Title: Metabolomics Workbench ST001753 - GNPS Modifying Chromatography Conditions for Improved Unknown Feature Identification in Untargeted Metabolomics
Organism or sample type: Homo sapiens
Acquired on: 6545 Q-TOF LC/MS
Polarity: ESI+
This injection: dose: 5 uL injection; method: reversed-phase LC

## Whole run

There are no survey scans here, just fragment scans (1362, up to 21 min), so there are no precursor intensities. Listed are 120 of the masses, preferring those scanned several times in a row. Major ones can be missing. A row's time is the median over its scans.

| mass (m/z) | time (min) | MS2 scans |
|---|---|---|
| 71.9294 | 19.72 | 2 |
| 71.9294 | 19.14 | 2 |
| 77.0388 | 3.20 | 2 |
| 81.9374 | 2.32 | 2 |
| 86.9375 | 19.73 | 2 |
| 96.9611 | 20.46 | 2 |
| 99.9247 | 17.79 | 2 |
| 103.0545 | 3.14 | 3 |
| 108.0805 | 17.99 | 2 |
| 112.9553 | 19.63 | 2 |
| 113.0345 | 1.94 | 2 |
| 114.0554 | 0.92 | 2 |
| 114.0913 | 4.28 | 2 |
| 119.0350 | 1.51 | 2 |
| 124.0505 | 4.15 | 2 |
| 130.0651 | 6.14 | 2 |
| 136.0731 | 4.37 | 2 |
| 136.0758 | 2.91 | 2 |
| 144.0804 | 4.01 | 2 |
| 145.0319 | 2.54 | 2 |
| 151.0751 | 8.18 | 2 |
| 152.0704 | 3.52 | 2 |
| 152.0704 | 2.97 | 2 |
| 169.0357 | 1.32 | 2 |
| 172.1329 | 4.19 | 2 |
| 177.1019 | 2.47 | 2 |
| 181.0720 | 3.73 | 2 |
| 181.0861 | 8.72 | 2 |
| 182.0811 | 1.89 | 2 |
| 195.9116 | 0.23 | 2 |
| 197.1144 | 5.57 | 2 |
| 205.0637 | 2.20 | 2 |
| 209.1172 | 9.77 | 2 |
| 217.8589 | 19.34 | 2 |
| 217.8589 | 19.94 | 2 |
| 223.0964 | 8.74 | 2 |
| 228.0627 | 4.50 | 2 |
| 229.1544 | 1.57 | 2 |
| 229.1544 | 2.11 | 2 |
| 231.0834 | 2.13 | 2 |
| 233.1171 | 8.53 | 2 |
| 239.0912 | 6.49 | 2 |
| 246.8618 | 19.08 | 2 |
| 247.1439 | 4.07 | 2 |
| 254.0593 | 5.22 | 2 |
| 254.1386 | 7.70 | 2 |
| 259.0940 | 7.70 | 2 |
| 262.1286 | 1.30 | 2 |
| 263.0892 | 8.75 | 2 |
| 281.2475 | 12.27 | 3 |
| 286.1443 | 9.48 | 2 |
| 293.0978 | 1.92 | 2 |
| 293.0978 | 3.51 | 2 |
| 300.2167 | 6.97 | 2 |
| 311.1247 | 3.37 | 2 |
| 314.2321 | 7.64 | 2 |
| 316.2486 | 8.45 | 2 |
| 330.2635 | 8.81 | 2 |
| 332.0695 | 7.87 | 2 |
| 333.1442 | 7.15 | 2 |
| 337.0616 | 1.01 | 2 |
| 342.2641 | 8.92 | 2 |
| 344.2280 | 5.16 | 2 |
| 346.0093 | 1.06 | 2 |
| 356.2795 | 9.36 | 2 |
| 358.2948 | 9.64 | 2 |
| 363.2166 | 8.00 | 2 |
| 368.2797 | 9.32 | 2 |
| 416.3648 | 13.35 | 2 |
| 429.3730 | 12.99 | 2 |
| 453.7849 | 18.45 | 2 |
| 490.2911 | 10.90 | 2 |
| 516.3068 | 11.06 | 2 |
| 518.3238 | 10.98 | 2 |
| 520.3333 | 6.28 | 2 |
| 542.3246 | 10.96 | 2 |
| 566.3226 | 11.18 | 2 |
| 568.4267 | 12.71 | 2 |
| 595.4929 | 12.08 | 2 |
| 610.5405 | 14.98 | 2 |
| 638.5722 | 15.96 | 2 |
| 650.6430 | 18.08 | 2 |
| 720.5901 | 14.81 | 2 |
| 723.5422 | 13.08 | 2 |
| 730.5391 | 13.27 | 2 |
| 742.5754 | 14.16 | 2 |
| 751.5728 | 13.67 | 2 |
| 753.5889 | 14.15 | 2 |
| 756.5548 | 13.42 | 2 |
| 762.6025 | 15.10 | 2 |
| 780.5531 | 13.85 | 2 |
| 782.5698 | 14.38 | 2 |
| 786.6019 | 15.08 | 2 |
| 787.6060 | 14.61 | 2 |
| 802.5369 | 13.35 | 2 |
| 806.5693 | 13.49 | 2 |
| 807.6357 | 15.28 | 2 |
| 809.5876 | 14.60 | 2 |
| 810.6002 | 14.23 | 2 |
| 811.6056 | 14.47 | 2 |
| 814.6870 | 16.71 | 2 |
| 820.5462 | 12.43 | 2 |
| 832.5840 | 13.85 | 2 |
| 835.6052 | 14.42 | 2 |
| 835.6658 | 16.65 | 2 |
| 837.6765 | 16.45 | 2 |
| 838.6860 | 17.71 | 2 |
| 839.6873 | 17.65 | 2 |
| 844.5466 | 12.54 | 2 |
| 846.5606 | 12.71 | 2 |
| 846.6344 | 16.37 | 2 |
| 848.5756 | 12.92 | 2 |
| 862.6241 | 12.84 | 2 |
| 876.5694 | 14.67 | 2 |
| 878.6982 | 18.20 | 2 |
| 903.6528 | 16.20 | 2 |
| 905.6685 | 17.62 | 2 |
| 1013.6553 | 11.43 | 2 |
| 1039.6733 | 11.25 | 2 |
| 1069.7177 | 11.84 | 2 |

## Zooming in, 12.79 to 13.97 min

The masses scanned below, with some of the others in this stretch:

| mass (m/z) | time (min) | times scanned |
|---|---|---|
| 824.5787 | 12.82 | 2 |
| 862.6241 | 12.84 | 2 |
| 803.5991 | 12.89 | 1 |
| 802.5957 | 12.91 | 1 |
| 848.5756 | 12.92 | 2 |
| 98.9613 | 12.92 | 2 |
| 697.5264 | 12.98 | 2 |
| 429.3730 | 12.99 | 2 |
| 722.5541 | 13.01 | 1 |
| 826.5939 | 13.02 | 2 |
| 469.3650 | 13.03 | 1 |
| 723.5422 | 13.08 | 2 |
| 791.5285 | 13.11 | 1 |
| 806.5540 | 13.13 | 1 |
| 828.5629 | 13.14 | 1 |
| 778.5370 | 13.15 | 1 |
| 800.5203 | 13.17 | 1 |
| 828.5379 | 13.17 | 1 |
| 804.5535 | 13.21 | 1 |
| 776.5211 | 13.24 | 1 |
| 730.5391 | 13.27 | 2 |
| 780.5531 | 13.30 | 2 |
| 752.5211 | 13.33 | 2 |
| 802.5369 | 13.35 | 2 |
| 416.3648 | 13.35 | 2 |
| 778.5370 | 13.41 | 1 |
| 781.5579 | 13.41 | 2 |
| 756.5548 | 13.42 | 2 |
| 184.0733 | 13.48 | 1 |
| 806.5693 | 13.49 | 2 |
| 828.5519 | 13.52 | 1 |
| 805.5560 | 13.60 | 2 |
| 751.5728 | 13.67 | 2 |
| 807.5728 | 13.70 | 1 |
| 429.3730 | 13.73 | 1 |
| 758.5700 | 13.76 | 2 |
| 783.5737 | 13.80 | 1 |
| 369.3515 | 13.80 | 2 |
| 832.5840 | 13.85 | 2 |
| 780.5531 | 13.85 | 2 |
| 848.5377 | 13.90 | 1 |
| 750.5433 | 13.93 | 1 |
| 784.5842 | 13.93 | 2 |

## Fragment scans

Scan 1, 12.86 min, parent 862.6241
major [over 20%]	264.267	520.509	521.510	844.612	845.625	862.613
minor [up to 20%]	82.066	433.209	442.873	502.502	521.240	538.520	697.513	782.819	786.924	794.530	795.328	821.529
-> Assigned product ions: 844.612 C46H86NO12+, 538.520 C34H68NO3+, 520.509 C34H66NO2+, 264.267 C18H34N+, 82.066 C5H8N+. Ion C46H88NO13+, likely [M+H]+ of C46H87NO13; structure open. Estimated probability 0.98. Likely class: Sphingolipids.

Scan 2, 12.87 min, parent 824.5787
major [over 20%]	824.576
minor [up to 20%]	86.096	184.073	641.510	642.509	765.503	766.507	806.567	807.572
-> Assigned product ions: 765.503 C43H74O9P+, 641.510 C34H74O8P+. A weak lead: PC 38:5;O, C46H82NO9P, [M+H]+. Estimated probability 0.57.

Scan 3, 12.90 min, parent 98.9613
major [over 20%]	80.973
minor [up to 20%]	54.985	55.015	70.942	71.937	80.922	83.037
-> Reads as inorganic or metal-containing ion. Estimated probability 0.80.

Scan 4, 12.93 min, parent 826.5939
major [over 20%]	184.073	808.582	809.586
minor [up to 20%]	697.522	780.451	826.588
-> Assigned ions: 808.582 C46H83NO8P+, 184.073 C5H15NO4P+. Ion C46H85NO9P+, likely [M+H]+ of C46H84NO9P; structure open. Estimated probability 0.85. Likely class: Glycerophospholipids.

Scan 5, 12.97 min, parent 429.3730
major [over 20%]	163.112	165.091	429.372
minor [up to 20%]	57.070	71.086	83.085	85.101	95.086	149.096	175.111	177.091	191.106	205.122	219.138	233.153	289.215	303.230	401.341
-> Fragment formulas: 165.091 C10H13O2+, 163.112 C11H15O+. Composition C29H49O2+; not identified further. Estimated probability 0.99. Likely class: Prenol lipids.

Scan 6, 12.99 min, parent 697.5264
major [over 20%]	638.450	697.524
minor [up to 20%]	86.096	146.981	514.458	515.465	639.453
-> Assigned ions: 638.450 C34H66NNaO6P+, 514.458 C32H61NNaO2+, 86.096 C5H12N+. Lipid SM 32:1;O2 (C37H75N2O6P, [M+Na]+); chains and positions are not fixed. Estimated probability 0.93.

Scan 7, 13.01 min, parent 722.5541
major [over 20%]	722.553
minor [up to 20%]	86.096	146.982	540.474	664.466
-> Composition C40H77NNaO8+; not identified further. Another ion of the same compound would help confirm this.

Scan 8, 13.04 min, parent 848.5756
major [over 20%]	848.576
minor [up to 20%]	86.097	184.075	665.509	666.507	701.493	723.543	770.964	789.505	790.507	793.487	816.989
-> Lipid PC 38:4;O (C46H84NO9P, [M+Na]+); chains and positions are not fixed. Estimated probability 0.96.

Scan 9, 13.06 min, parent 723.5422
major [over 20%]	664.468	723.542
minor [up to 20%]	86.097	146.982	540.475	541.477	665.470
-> Fragments: 664.468 C36H68NNaO6P+, 146.982 C2H5NaO4P+, 86.097 C5H12N+. A weak lead: SM 34:2;O2, C39H77N2O6P, [M+Na]+. Estimated probability 0.54.

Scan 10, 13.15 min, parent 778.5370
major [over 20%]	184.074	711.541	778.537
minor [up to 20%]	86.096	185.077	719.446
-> PC 36:6, C44H76NO8P, [M+H]+; phosphatidylcholine by its class-specific fragments.

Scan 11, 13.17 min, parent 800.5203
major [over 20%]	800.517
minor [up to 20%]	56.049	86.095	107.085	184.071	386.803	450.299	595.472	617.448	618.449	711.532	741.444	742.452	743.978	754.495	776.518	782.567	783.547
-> Elutes with scan 10, and together they fit one molecule, C44H76NO8P, as [M+H]+ there and [M+Na]+ here. So this ion is probably C44H76NNaO8P+.

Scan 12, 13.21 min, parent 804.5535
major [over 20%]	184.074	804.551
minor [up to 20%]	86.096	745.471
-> PC 38:7, C46H78NO8P, [M+H]+; phosphatidylcholine by its class-specific fragments.

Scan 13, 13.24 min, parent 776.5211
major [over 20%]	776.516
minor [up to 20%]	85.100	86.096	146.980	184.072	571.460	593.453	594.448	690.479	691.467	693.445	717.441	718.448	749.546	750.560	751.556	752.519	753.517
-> Fragments: 690.479 C38H70NNaO6P+, 86.096 C5H12N+, 85.100 C6H13+. Composition C42H76NNaO8P+; not identified further.

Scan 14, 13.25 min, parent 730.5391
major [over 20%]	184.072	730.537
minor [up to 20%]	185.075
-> Composition C40H77NO8P+; not identified further. Estimated probability 0.99. Likely class: Glycerophospholipids.

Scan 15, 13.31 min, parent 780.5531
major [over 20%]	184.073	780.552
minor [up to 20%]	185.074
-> Ion C44H79NO8P+, likely [M+H]+ of C44H78NO8P; structure open. Estimated probability 1.00. Likely class: Glycerophospholipids.

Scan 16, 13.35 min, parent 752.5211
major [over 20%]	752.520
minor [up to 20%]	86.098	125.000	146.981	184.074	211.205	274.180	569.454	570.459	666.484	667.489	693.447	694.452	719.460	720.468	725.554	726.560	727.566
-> Composition C40H76NNaO8P+; not identified further. Estimated probability 0.94. Likely class: Glycerophospholipids.

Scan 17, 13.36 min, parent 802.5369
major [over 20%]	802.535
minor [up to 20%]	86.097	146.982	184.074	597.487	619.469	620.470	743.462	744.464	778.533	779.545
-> Comes out with scan 15, and the two masses fit one molecule, C44H78NO8P, as [M+H]+ there and [M+Na]+ here. That would make the ion C44H78NNaO8P+.

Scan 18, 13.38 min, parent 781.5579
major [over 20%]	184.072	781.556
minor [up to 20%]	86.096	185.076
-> Lipid PC 36:5 (C44H78NO8P, [M+H]+); chains and positions are not fixed. The selected precursor is its M+1 isotope peak. Estimated probability 0.91.

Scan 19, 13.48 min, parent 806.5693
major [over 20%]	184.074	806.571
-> Lipid PC 38:6 (C46H80NO8P, [M+H]+); chains and positions are not fixed. Estimated probability 0.94.

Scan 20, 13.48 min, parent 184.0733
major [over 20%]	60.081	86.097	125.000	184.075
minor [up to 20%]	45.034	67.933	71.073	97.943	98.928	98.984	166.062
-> Assigned ions: 125.000 C2H6O4P+, 86.097 C5H12N+, 60.081 C3H10N+. Composition C5H15NO4P+; not identified further. May be an in-source fragment. Estimated probability 1.00.

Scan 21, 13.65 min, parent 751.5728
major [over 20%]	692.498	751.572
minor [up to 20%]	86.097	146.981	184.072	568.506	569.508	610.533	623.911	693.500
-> Peaks explained: 692.498 C38H72NNaO6P+, 86.097 C5H12N+. Lipid SM 36:2;O2 (C41H81N2O6P, [M+Na]+); chains and positions are not fixed. Estimated probability 0.97.

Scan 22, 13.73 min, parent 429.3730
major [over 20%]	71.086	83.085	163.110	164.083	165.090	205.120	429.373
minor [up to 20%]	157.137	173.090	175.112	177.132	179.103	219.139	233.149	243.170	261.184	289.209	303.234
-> Peaks explained: 261.184 C17H25O2+, 175.112 C12H15O+, 165.090 C10H13O2+, 83.085 C6H11+, 71.086 C5H11+. Composition C29H49O2+; not identified further. Estimated probability 0.98.

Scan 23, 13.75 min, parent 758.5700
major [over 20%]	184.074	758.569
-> Ion C42H81NO8P+, likely [M+H]+ of C42H80NO8P; structure open. Estimated probability 0.94. Likely class: Glycerophospholipids.

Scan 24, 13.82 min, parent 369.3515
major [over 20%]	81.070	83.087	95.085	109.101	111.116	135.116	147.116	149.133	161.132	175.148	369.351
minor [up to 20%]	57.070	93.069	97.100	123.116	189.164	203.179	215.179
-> Fragment formulas: 175.148 C13H19+, 161.132 C12H17+, 147.116 C11H15+, 135.116 C10H15+, 95.085 C7H11+, 81.070 C6H9+. Composition C27H45+; not identified further. Estimated probability 1.00. Likely class: Steroids and steroid derivatives.

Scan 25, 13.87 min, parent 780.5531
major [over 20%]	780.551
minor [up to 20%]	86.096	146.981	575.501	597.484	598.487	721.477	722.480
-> Peaks explained: 721.477 C39H71NaO8P+, 146.981 C2H5NaO4P+, 86.096 C5H12N+. Composition C42H80NNaO8P+; not identified further. Estimated probability 0.98. Likely class: Glycerophospholipids.

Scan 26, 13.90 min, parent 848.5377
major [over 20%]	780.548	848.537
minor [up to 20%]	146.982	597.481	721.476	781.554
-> Best ion formula, uncertain: C45H80NNaO10P+. Another ion of the same compound would help confirm this. Estimated probability 0.56.

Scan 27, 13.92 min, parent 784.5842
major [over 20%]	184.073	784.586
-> Ion C44H83NO8P+, likely [M+H]+ of C44H82NO8P; structure open. Estimated probability 0.94. Likely class: Glycerophospholipids.

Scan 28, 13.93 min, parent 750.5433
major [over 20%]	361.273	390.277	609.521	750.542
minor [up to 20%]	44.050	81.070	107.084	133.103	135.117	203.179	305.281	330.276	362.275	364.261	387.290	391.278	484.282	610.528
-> Peaks explained: 361.273 C23H37O3+, 44.050 C2H6N+. Ion C43H77NO7P+, likely [M+H]+ of C43H76NO7P; structure open. Estimated probability 0.96. Likely class: Glycerophospholipids.

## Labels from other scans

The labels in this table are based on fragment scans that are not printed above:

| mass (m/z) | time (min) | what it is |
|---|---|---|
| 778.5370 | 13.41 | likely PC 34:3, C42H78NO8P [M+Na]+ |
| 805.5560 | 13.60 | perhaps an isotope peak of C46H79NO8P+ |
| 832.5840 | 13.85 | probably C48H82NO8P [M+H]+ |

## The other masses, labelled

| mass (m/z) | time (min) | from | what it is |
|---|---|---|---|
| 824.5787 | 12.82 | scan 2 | tentatively PC 38:5;O, C46H82NO9P [M+H]+ |
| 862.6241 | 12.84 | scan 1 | probably C46H87NO13 [M+H]+ |
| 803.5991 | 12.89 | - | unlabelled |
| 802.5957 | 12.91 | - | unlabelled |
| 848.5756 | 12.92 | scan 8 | PC 38:4;O, C46H84NO9P [M+Na]+ |
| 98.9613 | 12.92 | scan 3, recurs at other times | probably an inorganic or metal-containing ion (perhaps background, or a peak's tail) |
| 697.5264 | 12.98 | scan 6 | SM 32:1;O2, C37H75N2O6P [M+Na]+ |
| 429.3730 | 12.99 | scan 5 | C29H49O2+ |
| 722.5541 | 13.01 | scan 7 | probably C40H77NNaO8+ |
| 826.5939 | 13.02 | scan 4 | probably C46H84NO9P [M+H]+ |
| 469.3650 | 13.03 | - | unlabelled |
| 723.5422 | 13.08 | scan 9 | tentatively SM 34:2;O2, C39H77N2O6P [M+Na]+ |
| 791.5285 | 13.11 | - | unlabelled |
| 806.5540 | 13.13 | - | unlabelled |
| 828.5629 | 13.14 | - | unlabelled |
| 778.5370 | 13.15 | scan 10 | PC 36:6, C44H76NO8P [M+H]+ |
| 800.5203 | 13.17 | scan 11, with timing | probably [M+Na]+ of the molecule that gives 778.5370 (PC 36:6) |
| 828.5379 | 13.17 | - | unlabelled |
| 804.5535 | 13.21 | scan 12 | PC 38:7, C46H78NO8P [M+H]+ |
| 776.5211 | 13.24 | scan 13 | probably C42H76NNaO8P+ |
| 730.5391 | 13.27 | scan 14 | C40H77NO8P+ |
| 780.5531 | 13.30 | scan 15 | probably C44H78NO8P [M+H]+ |
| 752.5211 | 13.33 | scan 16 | C40H76NNaO8P+ |
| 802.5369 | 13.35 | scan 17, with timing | probably [M+Na]+ of the molecule that gives 780.5531 (C44H78NO8P) |
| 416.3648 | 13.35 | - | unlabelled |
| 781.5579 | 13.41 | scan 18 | perhaps an isotope peak of C44H79NO8P+ |
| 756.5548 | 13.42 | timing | probably [M+H]+ of the molecule that gives 778.5370 (likely PC 34:3) |
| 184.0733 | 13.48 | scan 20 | C5H15NO4P+ |
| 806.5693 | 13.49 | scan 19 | PC 38:6, C46H80NO8P [M+H]+ |
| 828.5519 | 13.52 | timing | probably [M+Na]+ of the molecule that gives 806.5693 (PC 38:6) |
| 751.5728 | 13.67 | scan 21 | SM 36:2;O2, C41H81N2O6P [M+Na]+ |
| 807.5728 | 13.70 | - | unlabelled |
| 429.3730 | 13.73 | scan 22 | C29H49O2+ |
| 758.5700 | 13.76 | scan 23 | probably C42H80NO8P [M+H]+ |
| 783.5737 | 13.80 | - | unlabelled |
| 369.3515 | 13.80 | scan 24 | C27H45+ |
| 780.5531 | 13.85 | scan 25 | C42H80NNaO8P+ |
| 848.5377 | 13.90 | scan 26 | tentatively C45H80NNaO10P+ |
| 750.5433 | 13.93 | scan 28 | probably C43H76NO7P [M+H]+ |
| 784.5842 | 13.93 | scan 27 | probably C44H82NO8P [M+H]+ |

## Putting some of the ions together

- At 13.15 min, 2 masses probably come from one molecule, PC 36:6 (C44H76NO8P): 778.5370 [M+H]+ and 800.5203 [M+Na]+.
- At 13.30 min, 2 masses probably come from one molecule, C44H78NO8P: 780.5531 [M+H]+ and 802.5369 [M+Na]+.
- At 13.41 min, 2 masses probably come from one molecule, likely PC 34:3 (C42H78NO8P): 778.5370 [M+Na]+ and 756.5548 [M+H]+.
- At 13.49 min, 2 masses probably come from one molecule, PC 38:6 (C46H80NO8P): 806.5693 [M+H]+ and 828.5519 [M+Na]+.